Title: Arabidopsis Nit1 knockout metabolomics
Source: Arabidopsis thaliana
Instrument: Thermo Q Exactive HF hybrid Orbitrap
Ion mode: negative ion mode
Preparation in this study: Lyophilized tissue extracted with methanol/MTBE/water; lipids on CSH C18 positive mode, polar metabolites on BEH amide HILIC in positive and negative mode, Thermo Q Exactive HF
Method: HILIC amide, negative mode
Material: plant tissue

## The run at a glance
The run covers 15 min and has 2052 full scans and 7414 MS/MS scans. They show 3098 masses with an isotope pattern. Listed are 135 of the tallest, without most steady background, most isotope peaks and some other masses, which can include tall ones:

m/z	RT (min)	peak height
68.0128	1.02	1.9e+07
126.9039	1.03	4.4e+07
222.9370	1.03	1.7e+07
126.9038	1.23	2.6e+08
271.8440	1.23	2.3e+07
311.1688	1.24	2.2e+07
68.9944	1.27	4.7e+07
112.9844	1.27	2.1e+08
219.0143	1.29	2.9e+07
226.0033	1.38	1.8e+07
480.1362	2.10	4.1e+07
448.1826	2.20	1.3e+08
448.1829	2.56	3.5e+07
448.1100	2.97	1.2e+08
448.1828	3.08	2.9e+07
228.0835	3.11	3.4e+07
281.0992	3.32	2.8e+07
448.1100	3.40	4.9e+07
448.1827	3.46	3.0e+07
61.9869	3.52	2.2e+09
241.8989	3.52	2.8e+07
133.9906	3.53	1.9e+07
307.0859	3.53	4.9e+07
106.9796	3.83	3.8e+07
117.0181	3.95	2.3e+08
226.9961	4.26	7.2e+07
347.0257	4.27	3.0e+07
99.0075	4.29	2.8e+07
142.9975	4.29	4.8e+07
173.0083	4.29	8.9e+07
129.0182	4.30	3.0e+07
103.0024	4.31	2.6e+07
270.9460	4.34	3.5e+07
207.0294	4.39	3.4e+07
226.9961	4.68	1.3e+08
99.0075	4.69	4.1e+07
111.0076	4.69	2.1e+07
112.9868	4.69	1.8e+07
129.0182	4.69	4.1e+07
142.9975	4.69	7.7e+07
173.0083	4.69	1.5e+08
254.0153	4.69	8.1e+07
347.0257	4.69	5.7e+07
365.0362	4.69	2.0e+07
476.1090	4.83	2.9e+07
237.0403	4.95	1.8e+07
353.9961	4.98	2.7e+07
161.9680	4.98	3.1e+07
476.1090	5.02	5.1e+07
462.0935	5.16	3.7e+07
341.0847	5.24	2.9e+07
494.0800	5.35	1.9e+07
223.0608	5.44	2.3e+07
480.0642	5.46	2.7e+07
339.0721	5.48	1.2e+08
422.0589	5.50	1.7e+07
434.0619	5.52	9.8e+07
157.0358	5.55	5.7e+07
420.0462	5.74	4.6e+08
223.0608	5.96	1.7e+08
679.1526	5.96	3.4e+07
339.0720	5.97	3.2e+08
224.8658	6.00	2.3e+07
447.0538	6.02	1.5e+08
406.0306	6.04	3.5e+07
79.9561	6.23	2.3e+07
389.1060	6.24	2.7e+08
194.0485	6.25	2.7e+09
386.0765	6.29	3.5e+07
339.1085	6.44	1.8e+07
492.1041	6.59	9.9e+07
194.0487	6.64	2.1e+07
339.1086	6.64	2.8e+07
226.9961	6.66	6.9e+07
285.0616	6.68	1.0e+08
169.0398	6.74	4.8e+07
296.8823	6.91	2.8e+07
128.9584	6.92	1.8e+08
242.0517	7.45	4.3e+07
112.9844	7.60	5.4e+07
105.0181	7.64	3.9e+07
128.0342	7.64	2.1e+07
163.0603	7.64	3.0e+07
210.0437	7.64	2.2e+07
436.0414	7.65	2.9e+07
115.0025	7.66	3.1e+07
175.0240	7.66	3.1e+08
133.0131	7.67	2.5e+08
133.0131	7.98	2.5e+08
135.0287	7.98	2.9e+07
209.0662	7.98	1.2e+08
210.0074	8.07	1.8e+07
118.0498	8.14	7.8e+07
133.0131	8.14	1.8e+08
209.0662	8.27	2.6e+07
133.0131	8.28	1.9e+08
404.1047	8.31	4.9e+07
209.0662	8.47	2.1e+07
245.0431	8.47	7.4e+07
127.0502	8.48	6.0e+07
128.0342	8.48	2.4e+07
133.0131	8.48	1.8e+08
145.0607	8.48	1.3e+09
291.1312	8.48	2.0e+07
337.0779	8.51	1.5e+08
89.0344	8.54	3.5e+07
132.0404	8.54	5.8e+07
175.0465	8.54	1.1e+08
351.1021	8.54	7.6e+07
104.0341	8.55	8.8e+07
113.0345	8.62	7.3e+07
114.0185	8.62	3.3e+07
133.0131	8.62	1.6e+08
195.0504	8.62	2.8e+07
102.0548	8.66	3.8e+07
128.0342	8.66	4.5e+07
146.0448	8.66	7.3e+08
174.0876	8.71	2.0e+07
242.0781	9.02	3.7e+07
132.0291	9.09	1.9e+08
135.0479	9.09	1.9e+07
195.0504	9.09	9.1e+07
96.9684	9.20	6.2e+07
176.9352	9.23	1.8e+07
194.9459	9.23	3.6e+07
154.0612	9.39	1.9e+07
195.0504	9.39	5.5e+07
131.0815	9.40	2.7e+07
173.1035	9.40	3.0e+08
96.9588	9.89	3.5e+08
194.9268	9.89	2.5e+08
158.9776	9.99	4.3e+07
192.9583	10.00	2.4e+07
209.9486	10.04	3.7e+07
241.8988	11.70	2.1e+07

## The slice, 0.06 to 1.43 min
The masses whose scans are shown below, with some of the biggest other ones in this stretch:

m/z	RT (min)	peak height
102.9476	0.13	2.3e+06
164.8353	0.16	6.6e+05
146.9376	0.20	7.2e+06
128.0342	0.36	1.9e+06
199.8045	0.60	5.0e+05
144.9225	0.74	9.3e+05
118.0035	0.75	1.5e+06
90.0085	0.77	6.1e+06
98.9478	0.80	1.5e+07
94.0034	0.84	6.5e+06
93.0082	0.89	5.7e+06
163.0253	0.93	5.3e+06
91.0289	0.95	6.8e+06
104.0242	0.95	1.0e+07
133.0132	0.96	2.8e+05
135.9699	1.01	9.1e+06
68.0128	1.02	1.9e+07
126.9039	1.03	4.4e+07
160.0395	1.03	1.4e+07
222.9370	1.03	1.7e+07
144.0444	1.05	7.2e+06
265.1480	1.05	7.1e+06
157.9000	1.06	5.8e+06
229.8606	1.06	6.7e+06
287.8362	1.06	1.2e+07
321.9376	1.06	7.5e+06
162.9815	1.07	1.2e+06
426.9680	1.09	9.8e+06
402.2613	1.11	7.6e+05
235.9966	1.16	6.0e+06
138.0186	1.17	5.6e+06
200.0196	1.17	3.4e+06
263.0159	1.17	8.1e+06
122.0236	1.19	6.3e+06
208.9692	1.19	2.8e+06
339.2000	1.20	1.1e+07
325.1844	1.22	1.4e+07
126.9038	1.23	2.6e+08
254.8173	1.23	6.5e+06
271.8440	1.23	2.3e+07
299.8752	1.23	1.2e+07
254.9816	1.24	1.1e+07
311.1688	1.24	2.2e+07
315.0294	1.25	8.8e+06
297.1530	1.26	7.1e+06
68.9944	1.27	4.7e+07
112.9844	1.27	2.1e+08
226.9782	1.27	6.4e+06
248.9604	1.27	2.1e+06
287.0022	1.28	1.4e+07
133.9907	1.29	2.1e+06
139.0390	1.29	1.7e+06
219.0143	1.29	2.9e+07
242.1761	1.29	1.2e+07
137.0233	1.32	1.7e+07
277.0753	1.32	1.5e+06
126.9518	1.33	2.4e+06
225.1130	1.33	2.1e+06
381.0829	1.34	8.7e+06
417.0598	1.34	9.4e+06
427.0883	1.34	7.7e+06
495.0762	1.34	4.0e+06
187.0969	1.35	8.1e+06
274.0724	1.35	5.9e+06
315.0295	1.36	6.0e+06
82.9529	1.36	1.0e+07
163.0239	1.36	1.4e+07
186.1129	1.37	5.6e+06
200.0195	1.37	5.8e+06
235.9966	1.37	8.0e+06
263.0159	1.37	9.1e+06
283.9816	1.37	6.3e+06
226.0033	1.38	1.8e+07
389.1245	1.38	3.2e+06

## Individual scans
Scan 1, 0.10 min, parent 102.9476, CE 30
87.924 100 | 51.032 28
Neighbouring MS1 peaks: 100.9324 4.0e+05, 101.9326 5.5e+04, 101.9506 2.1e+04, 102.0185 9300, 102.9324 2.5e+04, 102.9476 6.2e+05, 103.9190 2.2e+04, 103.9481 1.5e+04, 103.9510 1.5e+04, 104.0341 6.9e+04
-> Likely inorganic or metal-containing ion. A better scan would help confirm this. Estimated probability 0.78.

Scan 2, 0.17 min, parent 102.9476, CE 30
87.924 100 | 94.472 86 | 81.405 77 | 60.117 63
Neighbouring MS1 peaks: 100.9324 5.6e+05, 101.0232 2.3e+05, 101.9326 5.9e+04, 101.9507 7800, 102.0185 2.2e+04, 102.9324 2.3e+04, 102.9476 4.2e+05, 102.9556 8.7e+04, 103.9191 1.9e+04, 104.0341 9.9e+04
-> Likely inorganic or metal-containing ion. A better scan would help confirm this. Estimated probability 0.78.

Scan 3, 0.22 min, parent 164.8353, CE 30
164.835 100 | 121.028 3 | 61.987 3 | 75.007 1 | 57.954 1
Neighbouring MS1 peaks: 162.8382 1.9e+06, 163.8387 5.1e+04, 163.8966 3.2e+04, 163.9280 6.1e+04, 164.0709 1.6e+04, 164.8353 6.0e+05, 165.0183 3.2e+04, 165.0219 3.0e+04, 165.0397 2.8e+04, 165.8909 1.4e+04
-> Likely inorganic or metal-containing ion. A better scan would help confirm this. Estimated probability 0.73.

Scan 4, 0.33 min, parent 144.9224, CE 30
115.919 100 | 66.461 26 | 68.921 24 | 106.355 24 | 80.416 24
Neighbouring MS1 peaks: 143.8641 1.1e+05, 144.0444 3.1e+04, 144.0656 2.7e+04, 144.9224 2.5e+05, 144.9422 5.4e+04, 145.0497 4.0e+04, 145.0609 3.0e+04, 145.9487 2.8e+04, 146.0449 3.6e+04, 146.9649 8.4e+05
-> Likely inorganic or metal-containing ion. Estimated probability 0.80.

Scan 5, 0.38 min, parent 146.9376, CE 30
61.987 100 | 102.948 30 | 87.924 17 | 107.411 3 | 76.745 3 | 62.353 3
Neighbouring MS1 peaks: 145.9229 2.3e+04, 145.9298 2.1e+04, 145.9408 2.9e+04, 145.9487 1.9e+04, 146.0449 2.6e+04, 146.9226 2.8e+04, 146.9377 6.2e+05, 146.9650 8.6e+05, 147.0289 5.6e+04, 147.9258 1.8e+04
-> Likely inorganic or metal-containing ion. Estimated probability 0.80. The spectrum may be mixed.

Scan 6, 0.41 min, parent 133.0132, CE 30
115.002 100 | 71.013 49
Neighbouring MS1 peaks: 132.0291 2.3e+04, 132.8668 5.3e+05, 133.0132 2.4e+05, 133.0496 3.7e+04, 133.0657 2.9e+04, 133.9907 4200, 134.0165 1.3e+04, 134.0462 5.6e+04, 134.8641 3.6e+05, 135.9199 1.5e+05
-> Neutral losses: H2O to 115.002. Peaks explained: 115.002 C4H3O4-, 71.013 C3H3O2-. Ion formula C4H5O5-; adduct and structure open. Estimated probability 0.92. The spectrum may be mixed.

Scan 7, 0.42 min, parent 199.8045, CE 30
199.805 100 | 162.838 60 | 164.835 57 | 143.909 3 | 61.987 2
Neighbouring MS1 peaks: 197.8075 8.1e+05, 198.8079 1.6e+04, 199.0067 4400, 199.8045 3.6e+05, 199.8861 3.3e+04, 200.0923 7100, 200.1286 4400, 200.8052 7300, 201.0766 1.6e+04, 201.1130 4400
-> Likely inorganic or metal-containing ion. A better scan would help confirm this. Estimated probability 0.78.

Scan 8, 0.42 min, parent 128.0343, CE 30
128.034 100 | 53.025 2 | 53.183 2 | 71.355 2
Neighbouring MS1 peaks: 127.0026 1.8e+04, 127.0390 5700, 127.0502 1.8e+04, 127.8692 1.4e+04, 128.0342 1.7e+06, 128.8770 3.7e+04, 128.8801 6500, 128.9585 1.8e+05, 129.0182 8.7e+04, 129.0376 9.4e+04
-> Ion formula probably C5H6NO3-. A better scan would help confirm this.

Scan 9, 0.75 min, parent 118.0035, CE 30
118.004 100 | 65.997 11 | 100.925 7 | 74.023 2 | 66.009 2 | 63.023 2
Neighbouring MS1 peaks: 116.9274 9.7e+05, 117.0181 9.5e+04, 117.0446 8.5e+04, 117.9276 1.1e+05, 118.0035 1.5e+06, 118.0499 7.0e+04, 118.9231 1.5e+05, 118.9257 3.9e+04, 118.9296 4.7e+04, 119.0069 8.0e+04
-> Small ions: 63.023 C5H3-.

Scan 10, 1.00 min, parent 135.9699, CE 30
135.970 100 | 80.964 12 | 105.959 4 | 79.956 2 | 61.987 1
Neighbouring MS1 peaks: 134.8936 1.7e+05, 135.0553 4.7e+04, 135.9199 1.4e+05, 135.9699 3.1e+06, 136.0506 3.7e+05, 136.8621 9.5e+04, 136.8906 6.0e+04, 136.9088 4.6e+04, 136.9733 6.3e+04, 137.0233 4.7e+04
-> Fragment formulas: 105.959 CNO3S-, 80.964 HO3S-. Likely formula C2H3NO4S ([M-H]-, ion C2H2NO4S-). Estimated probability 0.98.
Chance of each structure for C2H3NO4S [M-H]-: isocyanatomethanesulfonic acid, O=C=NCS(=O)(=O)O: 0.19; O=C1COS(=O)(=O)N1 (in silico): 0.05; other: 0.76

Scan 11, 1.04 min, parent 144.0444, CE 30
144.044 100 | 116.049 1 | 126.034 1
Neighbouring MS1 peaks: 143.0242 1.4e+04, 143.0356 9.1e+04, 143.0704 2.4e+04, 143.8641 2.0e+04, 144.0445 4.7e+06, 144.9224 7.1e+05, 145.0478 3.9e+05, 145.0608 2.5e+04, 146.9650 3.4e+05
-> Likely formula C9H7NO ([M-H]-, ion C9H6NO-). Estimated probability 0.99.
Chance of each structure for C9H7NO [M-H]-: Indole-3-carboxaldehyde, O=Cc1c[nH]c2ccccc12: 0.32; other: 0.68

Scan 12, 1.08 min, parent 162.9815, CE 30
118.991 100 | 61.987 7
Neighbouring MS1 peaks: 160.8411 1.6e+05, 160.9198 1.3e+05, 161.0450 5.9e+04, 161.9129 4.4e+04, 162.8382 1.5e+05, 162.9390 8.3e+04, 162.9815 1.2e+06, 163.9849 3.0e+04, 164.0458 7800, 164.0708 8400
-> PFPrA, O=C(O)C(F)(F)C(F)(F)F; C3HF5O2, [M-H]-. No standard was run. Estimated probability 0.93.
Chance of each structure for C3HF5O2 [M-H]-: PFPrA, O=C(O)C(F)(F)C(F)(F)F: 0.93; other: 0.07

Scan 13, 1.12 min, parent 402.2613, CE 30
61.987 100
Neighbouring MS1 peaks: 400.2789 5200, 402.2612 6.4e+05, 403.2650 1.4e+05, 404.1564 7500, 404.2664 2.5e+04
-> Formula candidates: C19H36N3O6- 0.27.

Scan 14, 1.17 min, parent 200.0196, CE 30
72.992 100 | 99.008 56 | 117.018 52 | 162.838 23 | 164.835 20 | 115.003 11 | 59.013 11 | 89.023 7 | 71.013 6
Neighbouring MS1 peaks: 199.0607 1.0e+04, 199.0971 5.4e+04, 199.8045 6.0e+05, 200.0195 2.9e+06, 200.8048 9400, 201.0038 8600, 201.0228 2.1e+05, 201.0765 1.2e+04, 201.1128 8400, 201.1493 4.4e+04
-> Fragments: 117.018 C4H5O4-, 99.008 C4H3O3-, 72.992 C2HO3-. C7H6NO6- fits the precursor's mass; [M-H]- of C7H7NO6. Structure not assigned.

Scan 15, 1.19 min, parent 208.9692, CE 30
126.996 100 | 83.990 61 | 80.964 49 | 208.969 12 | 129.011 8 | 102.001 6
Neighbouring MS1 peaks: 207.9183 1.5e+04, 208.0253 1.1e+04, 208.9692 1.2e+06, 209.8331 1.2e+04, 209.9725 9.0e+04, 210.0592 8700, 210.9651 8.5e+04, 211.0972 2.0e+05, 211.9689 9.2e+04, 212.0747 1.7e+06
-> Fragments: 129.011 C4H5N2OS-, 126.996 C4H3N2OS-, 102.001 C3H4NOS-, 83.990 C3H2NS-, 80.964 HO3S-. Ion formula C4H5N2O4S2-; adduct and structure open. Estimated probability 0.95.

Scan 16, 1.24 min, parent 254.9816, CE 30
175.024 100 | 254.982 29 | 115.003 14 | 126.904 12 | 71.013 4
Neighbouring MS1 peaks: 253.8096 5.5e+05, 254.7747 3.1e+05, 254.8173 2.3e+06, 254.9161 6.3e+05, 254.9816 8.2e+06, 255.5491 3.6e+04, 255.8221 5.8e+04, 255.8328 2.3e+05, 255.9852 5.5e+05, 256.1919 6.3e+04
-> Fragments: 175.024 C6H7O6-, 115.003 C4H3O4-. Likely formula C6H8O9S ([M-H]-, ion C6H7O9S-). Estimated probability 0.98.
Chance of each structure for C6H8O9S [M-H]-: ascorbic acid 2-sulfate, O=C1OC(C(O)CO)C(O)=C1OS(=O)(=O)O: 0.26; Ascorbic acid 3-sulfate, O=C1OC(C(O)CO)C(OS(=O)(=O)O)=C1O: 0.08; other: 0.66

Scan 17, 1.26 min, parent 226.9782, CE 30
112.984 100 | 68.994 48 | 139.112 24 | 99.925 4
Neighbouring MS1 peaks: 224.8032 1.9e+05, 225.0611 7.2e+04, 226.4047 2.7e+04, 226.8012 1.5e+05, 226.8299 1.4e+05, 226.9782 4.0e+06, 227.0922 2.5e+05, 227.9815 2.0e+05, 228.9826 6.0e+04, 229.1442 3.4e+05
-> Peaks explained: 112.984 C2F3O2-, 68.994 CF3-. Ion formula C4HF6O4-; adduct and structure open. Estimated probability 0.96.

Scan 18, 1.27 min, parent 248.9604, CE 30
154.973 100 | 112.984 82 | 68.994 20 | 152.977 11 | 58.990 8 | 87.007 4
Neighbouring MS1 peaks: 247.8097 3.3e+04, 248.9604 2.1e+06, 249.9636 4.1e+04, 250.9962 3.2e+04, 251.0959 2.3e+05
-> Ion formula C4F6NaO4-; adduct and structure open. Another ion of the same compound would help confirm this. Estimated probability 0.94.

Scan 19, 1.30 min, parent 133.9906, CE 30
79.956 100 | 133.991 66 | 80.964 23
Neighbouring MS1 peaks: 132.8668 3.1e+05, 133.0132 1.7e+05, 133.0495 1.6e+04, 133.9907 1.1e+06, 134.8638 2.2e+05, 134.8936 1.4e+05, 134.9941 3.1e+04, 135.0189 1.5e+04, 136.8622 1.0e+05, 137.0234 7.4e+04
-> Likely formula C3H5NO3S ([M-H]-, ion C3H4NO3S-). Estimated probability 0.99.

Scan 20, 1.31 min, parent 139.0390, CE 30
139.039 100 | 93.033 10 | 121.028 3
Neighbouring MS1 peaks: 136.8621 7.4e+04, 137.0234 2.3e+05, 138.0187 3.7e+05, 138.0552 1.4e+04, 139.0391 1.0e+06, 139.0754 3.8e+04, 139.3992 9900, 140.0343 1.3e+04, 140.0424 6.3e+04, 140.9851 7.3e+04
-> Neutral losses: H2O to 121.028, CH2O2 to 93.033. Ion formula C7H7O3-; adduct and structure open. A better scan would help confirm this. Estimated probability 0.93.

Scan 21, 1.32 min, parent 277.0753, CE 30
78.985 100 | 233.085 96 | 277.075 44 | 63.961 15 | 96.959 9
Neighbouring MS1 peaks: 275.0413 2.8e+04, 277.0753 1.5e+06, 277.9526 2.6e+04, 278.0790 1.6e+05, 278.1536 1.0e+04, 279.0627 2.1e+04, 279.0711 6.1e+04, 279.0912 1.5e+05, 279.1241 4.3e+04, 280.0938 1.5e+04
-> Fragment formulas: 96.959 HO4S-, 78.985 CH3O2S-. Ion formula probably C11H17O6S-. Estimated probability 0.63.
Chance of each structure for C11H18O6S [M-H]-: 2-(1,9-dioxaspiro[5.5]undecan-4-ylsulfonyl)acetic acid, O=C(O)CS(=O)(=O)C1CCOC2(CCOCC2)C1: 0.11; C=C(C(=O)O)C(CCCCCS(C)(=O)=O)C(=O)O (in silico): 0.03; other: 0.86

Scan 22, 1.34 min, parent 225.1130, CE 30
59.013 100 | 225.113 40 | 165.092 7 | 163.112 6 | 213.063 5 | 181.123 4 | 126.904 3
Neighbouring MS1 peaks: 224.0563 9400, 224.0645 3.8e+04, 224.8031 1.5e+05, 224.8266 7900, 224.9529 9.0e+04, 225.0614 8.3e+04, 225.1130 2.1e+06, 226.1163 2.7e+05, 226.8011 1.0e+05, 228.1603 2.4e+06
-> Likely formula C12H18O4 ([M-H]-, ion C12H17O4-). Estimated probability 0.98.
Chance of each structure for C12H18O4 [M-H]-: 12-hydroxyjasmonic acid, O=C(O)CC1CCC(=O)C1CC=CCCO: 0.42; 4'-hydroxyjasmonic acid, CC(O)C=CCC1C(=O)CCC1CC(=O)O: 0.06; other: 0.52

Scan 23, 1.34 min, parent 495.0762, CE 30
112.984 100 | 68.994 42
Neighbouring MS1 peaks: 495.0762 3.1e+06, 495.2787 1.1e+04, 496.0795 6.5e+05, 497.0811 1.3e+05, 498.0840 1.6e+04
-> Likely formula C17H18O10 ([M+CF3COO]-, ion C19H18F3O12-). Another ion of the same compound would help confirm this. Estimated probability 0.92.

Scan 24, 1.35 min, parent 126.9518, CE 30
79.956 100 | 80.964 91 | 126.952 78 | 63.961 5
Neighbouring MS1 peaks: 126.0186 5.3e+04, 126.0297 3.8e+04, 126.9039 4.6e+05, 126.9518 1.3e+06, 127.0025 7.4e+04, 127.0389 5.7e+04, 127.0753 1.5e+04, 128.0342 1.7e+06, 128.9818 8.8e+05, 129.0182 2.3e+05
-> Likely formula CH4O3S2 ([M-H]-, ion CH3O3S2-). Estimated probability 0.99.
Chance of each structure for CH4O3S2 [M-H]-: sulfanylmethanesulfonic acid, O=S(=O)(O)CS: 0.38; sulfosulfanylmethane, CSS(=O)(=O)O: 0.37; other: 0.25

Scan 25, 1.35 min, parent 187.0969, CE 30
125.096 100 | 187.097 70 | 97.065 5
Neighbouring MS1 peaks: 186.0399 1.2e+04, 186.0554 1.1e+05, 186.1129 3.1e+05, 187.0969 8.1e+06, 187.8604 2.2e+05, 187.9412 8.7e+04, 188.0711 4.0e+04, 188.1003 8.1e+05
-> Assigned ions: 125.096 C8H13O-, 97.065 C6H9O-. Likely formula C9H16O4 ([M-H]-, ion C9H15O4-). Estimated probability 0.88.
Chance of each structure for C9H16O4 [M-H]-: Azelaic acid, O=C(O)CCCCCCCC(=O)O: 0.29; other: 0.71

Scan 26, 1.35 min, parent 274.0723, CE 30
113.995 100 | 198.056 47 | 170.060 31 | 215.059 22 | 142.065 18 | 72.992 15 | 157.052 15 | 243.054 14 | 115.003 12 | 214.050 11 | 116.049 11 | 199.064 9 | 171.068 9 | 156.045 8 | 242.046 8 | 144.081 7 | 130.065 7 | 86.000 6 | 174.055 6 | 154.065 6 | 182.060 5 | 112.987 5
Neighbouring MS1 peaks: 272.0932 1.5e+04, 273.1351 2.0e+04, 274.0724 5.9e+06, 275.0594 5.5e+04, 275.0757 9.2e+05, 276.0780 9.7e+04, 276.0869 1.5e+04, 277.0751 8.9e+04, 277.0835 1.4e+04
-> Peaks explained: 198.056 C12H8NO2-, 170.060 C11H8NO-. Ion formula C14H12NO5-; adduct and structure open. Estimated probability 0.92.

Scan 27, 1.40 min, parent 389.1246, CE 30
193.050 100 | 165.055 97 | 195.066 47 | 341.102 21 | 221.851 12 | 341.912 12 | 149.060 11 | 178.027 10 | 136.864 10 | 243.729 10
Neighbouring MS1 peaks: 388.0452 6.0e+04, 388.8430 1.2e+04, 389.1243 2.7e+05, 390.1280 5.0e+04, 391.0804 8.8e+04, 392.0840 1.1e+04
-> Assigned product ions: 341.102 C19H17O6-, 195.066 C10H11O4-, 193.050 C10H9O4-, 165.055 C9H9O3-. Ion formula C20H21O8-; adduct and structure open. Estimated probability 0.96.

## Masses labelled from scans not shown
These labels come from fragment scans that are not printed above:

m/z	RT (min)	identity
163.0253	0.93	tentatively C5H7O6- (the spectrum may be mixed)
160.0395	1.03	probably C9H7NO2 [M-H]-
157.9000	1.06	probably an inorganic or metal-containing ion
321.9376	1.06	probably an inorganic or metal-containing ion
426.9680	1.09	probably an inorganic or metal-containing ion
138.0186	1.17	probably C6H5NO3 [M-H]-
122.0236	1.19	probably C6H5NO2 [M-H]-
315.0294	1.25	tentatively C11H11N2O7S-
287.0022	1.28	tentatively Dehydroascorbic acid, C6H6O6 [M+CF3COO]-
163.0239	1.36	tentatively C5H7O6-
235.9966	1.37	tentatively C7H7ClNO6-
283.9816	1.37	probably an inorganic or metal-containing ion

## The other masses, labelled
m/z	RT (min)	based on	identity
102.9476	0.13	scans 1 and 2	probably an inorganic or metal-containing ion
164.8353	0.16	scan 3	probably an inorganic or metal-containing ion
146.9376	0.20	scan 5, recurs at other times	probably an inorganic or metal-containing ion (perhaps background, or a peak's tail)
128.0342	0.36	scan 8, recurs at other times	tentatively C5H6NO3- (perhaps background, or a peak's tail)
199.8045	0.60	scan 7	probably an inorganic or metal-containing ion
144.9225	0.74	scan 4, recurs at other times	probably an inorganic or metal-containing ion (perhaps background, or a peak's tail)
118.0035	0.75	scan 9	unknown
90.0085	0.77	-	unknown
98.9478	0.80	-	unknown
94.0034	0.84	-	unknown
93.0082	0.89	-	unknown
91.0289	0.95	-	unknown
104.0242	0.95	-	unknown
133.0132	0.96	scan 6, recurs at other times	C4H5O5- (the spectrum may be mixed) (perhaps background, or a peak's tail)
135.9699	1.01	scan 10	probably C2H3NO4S [M-H]-
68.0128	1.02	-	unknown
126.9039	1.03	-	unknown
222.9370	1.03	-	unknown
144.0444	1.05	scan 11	probably C9H7NO [M-H]-
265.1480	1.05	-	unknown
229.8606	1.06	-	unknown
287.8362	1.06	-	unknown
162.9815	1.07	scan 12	PFPrA, C3HF5O2 [M-H]-
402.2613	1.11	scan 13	unknown
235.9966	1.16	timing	probably [M+Cl]- of the molecule that gives 200.0196 (C7H7NO6)
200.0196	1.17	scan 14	probably C7H7NO6 [M-H]-
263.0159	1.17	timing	probably [M+NO3]- of the molecule that gives 200.0196 (C7H7NO6)
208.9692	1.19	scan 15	C4H5N2O4S2-
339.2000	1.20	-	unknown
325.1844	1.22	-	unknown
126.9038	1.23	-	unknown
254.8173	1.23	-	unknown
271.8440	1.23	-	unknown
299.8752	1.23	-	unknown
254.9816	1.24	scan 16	probably C6H8O9S [M-H]-
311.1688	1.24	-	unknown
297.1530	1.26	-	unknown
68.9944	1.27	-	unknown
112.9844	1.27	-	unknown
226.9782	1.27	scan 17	C4HF6O4-
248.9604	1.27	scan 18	probably C4F6NaO4-
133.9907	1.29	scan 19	probably C3H5NO3S [M-H]-
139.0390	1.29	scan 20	probably C7H7O3-
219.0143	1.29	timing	probably [M+HCOO]- of the molecule that gives 287.0022 (tentatively Dehydroascorbic acid)
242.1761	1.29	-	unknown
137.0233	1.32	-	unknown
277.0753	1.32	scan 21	tentatively C11H17O6S-
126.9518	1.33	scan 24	probably CH4O3S2 [M-H]-
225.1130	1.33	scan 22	probably C12H18O4 [M-H]-
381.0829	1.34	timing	probably [M-H]- of the molecule that gives 495.0762 (C17H18O10)
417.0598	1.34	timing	probably [M+Cl]- of the molecule that gives 495.0762 (C17H18O10)
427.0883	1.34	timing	probably [M+HCOO]- of the molecule that gives 495.0762 (C17H18O10)
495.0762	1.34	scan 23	probably C17H18O10 [M+CF3COO]-
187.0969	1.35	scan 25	probably C9H16O4 [M-H]-
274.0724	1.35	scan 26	C14H12NO5-
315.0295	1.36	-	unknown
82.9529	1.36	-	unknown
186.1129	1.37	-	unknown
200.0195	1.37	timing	probably [M-H]- of the molecule that gives 235.9966 (tentatively C7H7NO6)
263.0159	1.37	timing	probably [M+NO3]- of the molecule that gives 235.9966 (tentatively C7H7NO6)
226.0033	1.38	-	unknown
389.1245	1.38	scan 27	C20H21O8-

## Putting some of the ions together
- At 1.17 min, 3 masses probably come from one molecule, C7H7NO6: 200.0196 [M-H]-, 235.9966 [M+Cl]- and 263.0159 [M+NO3]-.
- At 1.28 min, 2 masses probably come from one molecule, tentatively Dehydroascorbic acid (C6H6O6): 287.0022 [M+CF3COO]- and 219.0143 [M+HCOO]-.
- At 1.34 min, 4 masses probably come from one molecule, C17H18O10: 495.0762 [M+CF3COO]-, 381.0829 [M-H]-, 427.0883 [M+HCOO]- and 417.0598 [M+Cl]-.
- At 1.37 min, 3 masses probably come from one molecule, C7H7NO6: 235.9966 [M+Cl]-, 200.0195 [M-H]- and 263.0159 [M+NO3]-.